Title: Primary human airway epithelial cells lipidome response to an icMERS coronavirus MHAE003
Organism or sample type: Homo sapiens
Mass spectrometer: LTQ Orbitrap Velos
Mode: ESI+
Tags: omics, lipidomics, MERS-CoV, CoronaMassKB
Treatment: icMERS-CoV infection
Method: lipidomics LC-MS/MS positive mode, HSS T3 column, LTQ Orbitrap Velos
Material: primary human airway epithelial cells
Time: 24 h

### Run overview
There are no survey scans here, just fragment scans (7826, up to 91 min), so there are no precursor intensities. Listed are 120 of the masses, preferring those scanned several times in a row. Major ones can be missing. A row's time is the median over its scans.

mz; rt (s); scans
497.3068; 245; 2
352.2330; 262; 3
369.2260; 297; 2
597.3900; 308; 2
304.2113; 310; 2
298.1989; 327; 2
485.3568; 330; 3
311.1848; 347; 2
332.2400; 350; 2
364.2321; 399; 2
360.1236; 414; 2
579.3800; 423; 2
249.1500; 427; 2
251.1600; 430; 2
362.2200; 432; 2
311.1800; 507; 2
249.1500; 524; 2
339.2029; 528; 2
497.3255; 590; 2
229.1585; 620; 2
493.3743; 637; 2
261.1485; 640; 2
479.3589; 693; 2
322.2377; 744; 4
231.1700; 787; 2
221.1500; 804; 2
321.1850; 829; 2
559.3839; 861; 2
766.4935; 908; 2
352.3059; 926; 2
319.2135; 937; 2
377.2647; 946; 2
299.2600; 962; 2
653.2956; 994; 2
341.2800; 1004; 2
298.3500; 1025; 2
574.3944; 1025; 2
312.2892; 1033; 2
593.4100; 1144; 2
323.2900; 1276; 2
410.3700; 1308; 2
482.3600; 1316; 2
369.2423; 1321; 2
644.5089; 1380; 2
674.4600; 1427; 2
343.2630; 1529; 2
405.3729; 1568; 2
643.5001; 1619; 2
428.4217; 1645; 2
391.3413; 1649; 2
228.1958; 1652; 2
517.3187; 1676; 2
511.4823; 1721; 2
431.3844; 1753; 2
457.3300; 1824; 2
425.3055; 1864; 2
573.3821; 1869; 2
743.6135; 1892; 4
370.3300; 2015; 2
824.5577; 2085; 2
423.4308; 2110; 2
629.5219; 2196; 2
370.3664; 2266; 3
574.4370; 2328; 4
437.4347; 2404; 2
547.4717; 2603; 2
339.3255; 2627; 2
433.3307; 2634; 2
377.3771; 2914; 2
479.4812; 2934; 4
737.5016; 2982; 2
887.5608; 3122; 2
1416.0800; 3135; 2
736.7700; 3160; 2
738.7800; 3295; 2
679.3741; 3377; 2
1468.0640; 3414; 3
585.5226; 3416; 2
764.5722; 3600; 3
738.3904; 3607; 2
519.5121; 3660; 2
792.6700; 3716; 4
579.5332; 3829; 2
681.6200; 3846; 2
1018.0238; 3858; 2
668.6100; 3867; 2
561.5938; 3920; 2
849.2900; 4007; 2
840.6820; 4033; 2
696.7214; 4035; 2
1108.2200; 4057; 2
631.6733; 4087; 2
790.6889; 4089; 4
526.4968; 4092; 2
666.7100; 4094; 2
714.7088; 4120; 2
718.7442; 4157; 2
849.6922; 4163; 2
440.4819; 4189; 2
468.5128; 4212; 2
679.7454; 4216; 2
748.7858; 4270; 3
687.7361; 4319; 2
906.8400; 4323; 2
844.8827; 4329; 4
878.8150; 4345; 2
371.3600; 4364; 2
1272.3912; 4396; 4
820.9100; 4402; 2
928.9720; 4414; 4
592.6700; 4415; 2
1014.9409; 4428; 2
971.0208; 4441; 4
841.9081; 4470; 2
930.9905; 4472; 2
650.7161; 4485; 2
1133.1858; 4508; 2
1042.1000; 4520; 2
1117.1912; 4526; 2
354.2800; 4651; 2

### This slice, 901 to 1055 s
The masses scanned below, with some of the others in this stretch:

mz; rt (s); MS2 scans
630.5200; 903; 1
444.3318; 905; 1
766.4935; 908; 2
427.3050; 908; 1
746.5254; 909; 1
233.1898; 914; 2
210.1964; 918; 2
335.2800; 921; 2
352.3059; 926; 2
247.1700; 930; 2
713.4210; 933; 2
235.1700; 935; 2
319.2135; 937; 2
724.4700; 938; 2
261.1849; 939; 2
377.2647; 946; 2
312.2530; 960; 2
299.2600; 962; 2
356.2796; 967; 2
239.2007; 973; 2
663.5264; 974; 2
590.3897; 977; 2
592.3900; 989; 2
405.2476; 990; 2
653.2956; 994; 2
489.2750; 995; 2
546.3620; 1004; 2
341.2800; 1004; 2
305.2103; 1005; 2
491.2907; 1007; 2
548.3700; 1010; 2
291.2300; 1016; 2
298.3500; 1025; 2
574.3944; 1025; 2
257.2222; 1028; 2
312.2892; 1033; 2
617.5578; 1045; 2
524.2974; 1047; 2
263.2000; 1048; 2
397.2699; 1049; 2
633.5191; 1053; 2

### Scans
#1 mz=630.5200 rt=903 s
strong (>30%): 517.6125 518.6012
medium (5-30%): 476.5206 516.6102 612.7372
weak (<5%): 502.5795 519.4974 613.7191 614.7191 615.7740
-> Reads as inorganic or metal-containing ion. (p = 0.65)

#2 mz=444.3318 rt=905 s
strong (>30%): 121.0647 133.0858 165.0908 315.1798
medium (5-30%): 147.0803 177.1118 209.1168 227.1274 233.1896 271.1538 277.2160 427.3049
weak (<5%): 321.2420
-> Likely CC(C)(C)CC(C)(C)c1ccc(OCCOCCOCCOCCOCCO)cc1 (C24H42O6, [M+NH4]+). (p = 0.71).
Ranked candidates for C24H42O6 [M+NH4]+: CC(C)(C)CC(C)(C)c1ccc(OCCOCCOCCOCCOCCO)cc1: 71%; CCCCCC(C)(C)c1ccc(OCCOCCOCCOCCOCCO)cc1: 4%; none of these: 25%
Assigned peaks: 121.0647 C8H9O+; 147.0803 C10H11O+; 165.0908 C10H13O2+; 209.1168 C12H17O3+; 227.1274 C12H19O4+; 233.1896 C16H25O+ from *CCOc1ccc(C(C)(C)CC(C)(C)C)cc1; 271.1538 C14H23O5+ (C10H23NO lost); 315.1798 C16H27O6+ from *c1ccc(OCCOCCOCCOCCOCCO)cc1; 427.3049 C24H43O6+ (NH3 lost)

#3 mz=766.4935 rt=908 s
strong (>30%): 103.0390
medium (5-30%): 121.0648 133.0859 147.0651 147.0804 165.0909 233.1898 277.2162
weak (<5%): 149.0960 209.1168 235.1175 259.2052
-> Likely formula C38H68O14 ([M+NH4]+, ion C38H72NO14+). (p = 1.00).
Ranked candidates for C38H68O14 [M+NH4]+: CCCCCCCCc1ccc(OCCOCCOCCOCCOCCOCCOCCOCCOCCOCCOCCOCC(=O)O)cc1: 20%; CC(C)(C)CC(C)(C)c1ccc(OCCOCCOCCOCCOCCOCCOCCOCCOCCOCCOCCOCC(=O)O)cc1 (in silico): 13%; none of these: 67%
Assigned peaks: 103.0390 C4H7O3+; 121.0648 C8H9O+; 133.0859 C6H13O3+; 147.0651 C6H11O4+; 147.0804 C10H11O+; 165.0909 C10H13O2+; 233.1898 C16H25O+; 235.1175 C10H19O6+; 277.2162 C18H29O2+

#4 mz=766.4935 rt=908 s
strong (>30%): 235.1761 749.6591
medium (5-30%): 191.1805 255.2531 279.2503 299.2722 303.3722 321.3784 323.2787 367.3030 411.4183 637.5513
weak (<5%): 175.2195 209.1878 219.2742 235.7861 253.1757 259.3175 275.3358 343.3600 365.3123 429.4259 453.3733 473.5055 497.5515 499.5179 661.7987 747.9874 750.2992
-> Ion formula C38H72NO14+; adduct and structure open. This scan alone may not settle the call. Some main peaks are unassigned, so the spectrum may be mixed.

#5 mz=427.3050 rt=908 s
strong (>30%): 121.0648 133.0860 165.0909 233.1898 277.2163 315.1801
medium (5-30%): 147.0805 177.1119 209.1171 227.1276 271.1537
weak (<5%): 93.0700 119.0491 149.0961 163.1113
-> Appears at about the same time as scan 2, and the two masses fit one molecule, C24H42O6, as [M+NH4]+ there and [M+H]+ here. [M+H]+ of C24H42O6; best candidate, uncertain: CC(C)(C)CC(C)(C)c1ccc(OCCOCCOCCOCCOCCO)cc1. (p = 0.69). Class: Benzene and substituted derivatives.
Ranked candidates for C24H42O6 [M+H]+: CC(C)(C)CC(C)(C)c1ccc(OCCOCCOCCOCCOCCO)cc1: 69%; CCCCCC(C)(C)c1ccc(OCCOCCOCCOCCOCCO)cc1: 4%; none of these: 27%
Assigned peaks: 93.0700 C7H9+; 121.0648 C8H9O+; 147.0805 C10H11O+; 165.0909 C10H13O2+; 209.1171 C12H17O3+; 227.1276 C12H19O4+; 233.1898 C16H25O+ (C8H18O5 lost); 271.1537 C14H23O5+ (C10H20O lost); 277.2163 C18H29O2+ (C6H14O4 lost); 315.1801 C16H27O6+ (C8H16 lost)

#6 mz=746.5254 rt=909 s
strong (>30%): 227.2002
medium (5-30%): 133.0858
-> [M+NH4]+ of C36H72O14; a weak lead is CCCCCCCCCCCC(=O)OCCOCCOCCOCCOCCOCCOCCOCCOCCOCCOCCOCCO or something close to it. (p = 0.51).
Assigned peaks: 133.0858 C6H13O3+; 227.2002 C14H27O2+

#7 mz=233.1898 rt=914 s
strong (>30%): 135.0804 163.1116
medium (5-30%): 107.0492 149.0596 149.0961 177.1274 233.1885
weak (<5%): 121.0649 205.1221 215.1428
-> Ion formula C16H25O+; adduct and structure open. (p = 1.00).
Ranked candidates for C16H24O [M+H]+: 6-ethoxy-1,1,4,4-tetramethyl-2,3-dihydronaphthalene, CCOc1ccc2c(c1)C(C)(C)CCC2(C)C: 6%; 3-ethyl-5,5,8,8-tetramethyl-6,7-dihydronaphthalen-2-ol, CCc1cc2c(cc1O)C(C)(C)CCC2(C)C: 5%; none of these: 89%
Assigned peaks: 107.0492 C7H7O+ (C9H18 lost); 135.0804 C9H11O+ (C7H14 lost); 149.0961 C10H13O+ (C6H12 lost); 163.1116 C11H15O+ (C5H10 lost); 177.1274 C12H17O+ (C4H8 lost); 233.1885 C16H25O+ precursor

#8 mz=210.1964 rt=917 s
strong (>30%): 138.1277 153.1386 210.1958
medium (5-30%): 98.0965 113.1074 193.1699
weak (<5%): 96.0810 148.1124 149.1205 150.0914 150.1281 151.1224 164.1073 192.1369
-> Likely formula C12H23N3 ([M+H]+, ion C12H24N3+). (p = 0.85).
Assigned peaks: 98.0965 C6H12N+ (C6H12N2 lost); 113.1074 C6H13N2+ (C6H11N lost); 138.1277 C9H16N+ (C3H8N2 lost); 153.1386 C9H17N2+ (C3H7N lost); 193.1699 C12H21N2+ (NH3 lost); 210.1958 C12H24N3+ precursor

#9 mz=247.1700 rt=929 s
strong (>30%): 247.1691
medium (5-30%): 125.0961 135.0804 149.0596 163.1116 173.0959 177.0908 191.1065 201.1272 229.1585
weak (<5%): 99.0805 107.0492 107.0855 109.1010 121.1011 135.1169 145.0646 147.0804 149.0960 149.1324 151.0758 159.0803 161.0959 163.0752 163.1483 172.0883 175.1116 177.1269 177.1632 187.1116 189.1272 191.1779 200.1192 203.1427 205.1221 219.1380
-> Likely formula C16H22O2 ([M+H]+, ion C16H23O2+). (p = 0.94).
Assigned peaks: 99.0805 C6H11O+ (C10H12O lost); 107.0492 C7H7O+ (C9H16O lost); 107.0855 C8H11+ (C8H12O2 lost); 121.1011 C9H13+ (C7H10O2 lost); 125.0961 C8H13O+ (C8H10O lost); 135.0804 C9H11O+ (C7H12O lost); 135.1169 C10H15+ (C6H8O2 lost); 147.0804 C10H11O+ (C6H12O lost); 149.0596 C9H9O2+ (C7H14 lost); 149.0960 C10H13O+ (C6H10O lost); 149.1324 C11H17+ (C5H6O2 lost); 159.0803 C11H11O+ (C5H12O lost); 161.0959 C11H13O+ (C5H10O lost); 163.0752 C10H11O2+ (C6H12 lost); 163.1116 C11H15O+ (C5H8O lost); 163.1483 C12H19+ (C4H4O2 lost); 173.0959 C12H13O+ (C4H10O lost); 175.1116 C12H15O+ (C4H8O lost); 177.0908 C11H13O2+ (C5H10 lost); 177.1632 C13H21+ (C3H2O2 lost); 187.1116 C13H15O+ (C3H8O lost); 189.1272 C13H17O+ (C3H6O lost); 191.1065 C12H15O2+ (C4H8 lost); 200.1192 C14H16O+•; 201.1272 C14H17O+ (C2H6O lost); 203.1427 C14H19O+ (C2H4O lost); 219.1380 C14H19O2+ (C2H4 lost); 229.1585 C16H21O+ (H2O lost); 247.1691 C16H23O2+ precursor

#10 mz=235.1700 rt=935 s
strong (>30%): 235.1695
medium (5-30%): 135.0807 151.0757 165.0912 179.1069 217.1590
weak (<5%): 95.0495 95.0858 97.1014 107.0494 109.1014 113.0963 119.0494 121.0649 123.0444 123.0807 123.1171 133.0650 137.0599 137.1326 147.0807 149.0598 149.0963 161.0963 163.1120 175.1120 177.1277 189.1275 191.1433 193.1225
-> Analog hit: Cashmeran | CC1C(C)(C)C2=C(C(=O)CCC2)C1(C)C | [M+H]+ | delta +27.9949 | +CO. Ion C15H23O2+, neutral C15H22O2. Treat the relationship as a lead only.
Assigned peaks: 95.0495 C6H7O+ (C9H16O lost); 95.0858 C7H11+ (C8H12O2 lost); 107.0494 C7H7O+ (C8H16O lost); 109.1014 C8H13+ (C7H10O2 lost); 119.0494 C8H7O+ (C7H16O lost); 121.0649 C8H9O+ (C7H14O lost); 123.0444 C7H7O2+ (C8H16 lost); 123.0807 C8H11O+ (C7H12O lost); 123.1171 C9H15+ (C6H8O2 lost); 133.0650 C9H9O+ (C6H14O lost); 135.0807 C9H11O+ (C6H12O lost); 137.0599 C8H9O2+ (C7H14 lost); 147.0807 C10H11O+ (C5H12O lost); 149.0963 C10H13O+ (C5H10O lost); 151.0757 C9H11O2+ (C6H12 lost); 161.0963 C11H13O+ (C4H10O lost); 163.1120 C11H15O+ (C4H8O lost); 165.0912 C10H13O2+ (C5H10 lost); 175.1120 C12H15O+ (C3H8O lost); 177.1277 C12H17O+ (C3H6O lost); 179.1069 C11H15O2+ (C4H8 lost); 189.1275 C13H17O+ (C2H6O lost); 191.1433 C13H19O+ (C2H4O lost); 193.1225 C12H17O2+ (C3H6 lost); 217.1590 C15H21O+ (H2O lost); 235.1695 C15H23O2+ precursor

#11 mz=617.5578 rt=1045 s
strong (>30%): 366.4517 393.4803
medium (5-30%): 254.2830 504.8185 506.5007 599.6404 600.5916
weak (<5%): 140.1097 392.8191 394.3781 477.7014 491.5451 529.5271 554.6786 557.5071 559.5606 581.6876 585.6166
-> Reads as inorganic or metal-containing ion. This scan alone may not settle the call. (p = 0.78)

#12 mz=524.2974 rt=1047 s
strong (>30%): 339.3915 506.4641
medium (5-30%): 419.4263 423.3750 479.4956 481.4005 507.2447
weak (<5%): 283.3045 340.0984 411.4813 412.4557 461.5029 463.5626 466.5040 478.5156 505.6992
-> Best ion formula, uncertain: C24H47NO9P+. This scan alone may not settle the call. Some main peaks are unassigned, so the spectrum may be mixed.

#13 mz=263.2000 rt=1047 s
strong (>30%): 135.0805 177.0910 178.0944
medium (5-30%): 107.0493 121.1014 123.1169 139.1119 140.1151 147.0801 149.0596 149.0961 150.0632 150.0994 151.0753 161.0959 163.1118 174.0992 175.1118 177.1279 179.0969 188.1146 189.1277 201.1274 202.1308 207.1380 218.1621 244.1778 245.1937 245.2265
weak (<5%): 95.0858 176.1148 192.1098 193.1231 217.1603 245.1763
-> Best ion formula, uncertain: C17H27O2+. (p = 0.77).
Assigned peaks: 95.0858 C7H11+ (C10H16O2 lost); 107.0493 C7H7O+ (C10H20O lost); 121.1014 C9H13+ (C8H14O2 lost); 123.1169 C9H15+ (C8H12O2 lost); 135.0805 C9H11O+ (C8H16O lost); 139.1119 C9H15O+ (C8H12O lost); 147.0801 C10H11O+ (C7H16O lost); 149.0596 C9H9O2+ (C8H18 lost); 149.0961 C10H13O+ (C7H14O lost); 151.0753 C9H11O2+ (C8H16 lost); 161.0959 C11H13O+ (C6H14O lost); 163.1118 C11H15O+ (C6H12O lost); 175.1118 C12H15O+ (C5H12O lost); 177.0910 C11H13O2+ (C6H14 lost); 177.1279 C12H17O+ (C5H10O lost); 189.1277 C13H17O+ (C4H10O lost); 193.1231 C12H17O2+ (C5H10 lost); 201.1274 C14H17O+; 207.1380 C13H19O2+ (C4H8 lost)

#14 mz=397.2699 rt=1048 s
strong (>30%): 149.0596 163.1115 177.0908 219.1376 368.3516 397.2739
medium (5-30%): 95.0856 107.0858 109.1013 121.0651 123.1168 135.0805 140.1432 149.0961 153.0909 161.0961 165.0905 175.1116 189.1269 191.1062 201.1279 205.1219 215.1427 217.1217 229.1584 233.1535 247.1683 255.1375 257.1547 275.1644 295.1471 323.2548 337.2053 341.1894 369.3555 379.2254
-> Small ions: 140.1432 C9H18N+, 123.1168 C9H15+, 121.0651 C8H9O+, 109.1013 C8H13+, 107.0858 C8H11+, 95.0856 C7H11+.

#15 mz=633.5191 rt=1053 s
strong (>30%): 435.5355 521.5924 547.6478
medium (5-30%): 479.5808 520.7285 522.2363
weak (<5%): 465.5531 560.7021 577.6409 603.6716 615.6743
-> Reads as inorganic or metal-containing ion. (p = 0.80)

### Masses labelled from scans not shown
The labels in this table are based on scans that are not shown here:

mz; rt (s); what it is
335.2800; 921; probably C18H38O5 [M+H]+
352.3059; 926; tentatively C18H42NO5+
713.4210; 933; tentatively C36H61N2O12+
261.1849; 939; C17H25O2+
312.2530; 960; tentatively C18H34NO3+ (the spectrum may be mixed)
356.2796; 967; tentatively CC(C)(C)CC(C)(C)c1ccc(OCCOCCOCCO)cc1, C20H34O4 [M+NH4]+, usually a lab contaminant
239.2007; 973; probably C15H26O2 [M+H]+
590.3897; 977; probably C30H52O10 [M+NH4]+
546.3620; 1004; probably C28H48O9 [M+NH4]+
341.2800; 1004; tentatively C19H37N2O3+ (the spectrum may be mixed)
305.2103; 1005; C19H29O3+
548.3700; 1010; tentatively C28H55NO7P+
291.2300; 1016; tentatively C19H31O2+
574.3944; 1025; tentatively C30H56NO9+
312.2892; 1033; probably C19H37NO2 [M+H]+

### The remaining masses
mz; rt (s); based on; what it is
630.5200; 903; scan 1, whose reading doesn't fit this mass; not assigned
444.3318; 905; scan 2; likely CC(C)(C)CC(C)(C)c1ccc(OCCOCCOCCOCCOCCO)cc1, C24H42O6 [M+NH4]+, usually a lab contaminant
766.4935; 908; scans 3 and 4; probably C38H68O14 [M+NH4]+
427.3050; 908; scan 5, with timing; probably [M+H]+ of the molecule that gives 444.3318 (likely CC(C)(C)CC(C)(C)c1ccc(OCCOCCOCCOCCOCCO)cc1), usually a lab contaminant
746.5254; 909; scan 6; tentatively CCCCCCCCCCCC(=O)OCCOCCOCCOCCOCCOCCOCCOCCOCCOCCOCCOCCO or an isomer, C36H72O14 [M+NH4]+, usually a lab contaminant
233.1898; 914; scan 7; C16H25O+
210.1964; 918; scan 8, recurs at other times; probably C12H23N3 [M+H]+ (perhaps background, or a peak's tail)
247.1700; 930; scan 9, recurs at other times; probably C16H22O2 [M+H]+ (perhaps background, or a peak's tail)
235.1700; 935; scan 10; probably C15H22O2 [M+H]+
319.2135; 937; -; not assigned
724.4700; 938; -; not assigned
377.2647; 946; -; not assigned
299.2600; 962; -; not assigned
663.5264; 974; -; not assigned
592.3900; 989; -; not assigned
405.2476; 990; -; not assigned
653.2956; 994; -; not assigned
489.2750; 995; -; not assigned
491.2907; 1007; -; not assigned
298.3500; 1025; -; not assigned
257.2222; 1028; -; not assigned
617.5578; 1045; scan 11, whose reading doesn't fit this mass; not assigned
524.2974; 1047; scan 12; tentatively C24H47NO9P+ (the spectrum may be mixed)
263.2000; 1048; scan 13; tentatively C17H27O2+
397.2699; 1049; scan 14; not assigned
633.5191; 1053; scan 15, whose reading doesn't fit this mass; not assigned

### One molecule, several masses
- At 905 s, 2 masses probably come from one molecule, likely CC(C)(C)CC(C)(C)c1ccc(OCCOCCOCCOCCOCCO)cc1 (C24H42O6), usually a lab contaminant: 444.3318 [M+NH4]+ and 427.3050 [M+H]+.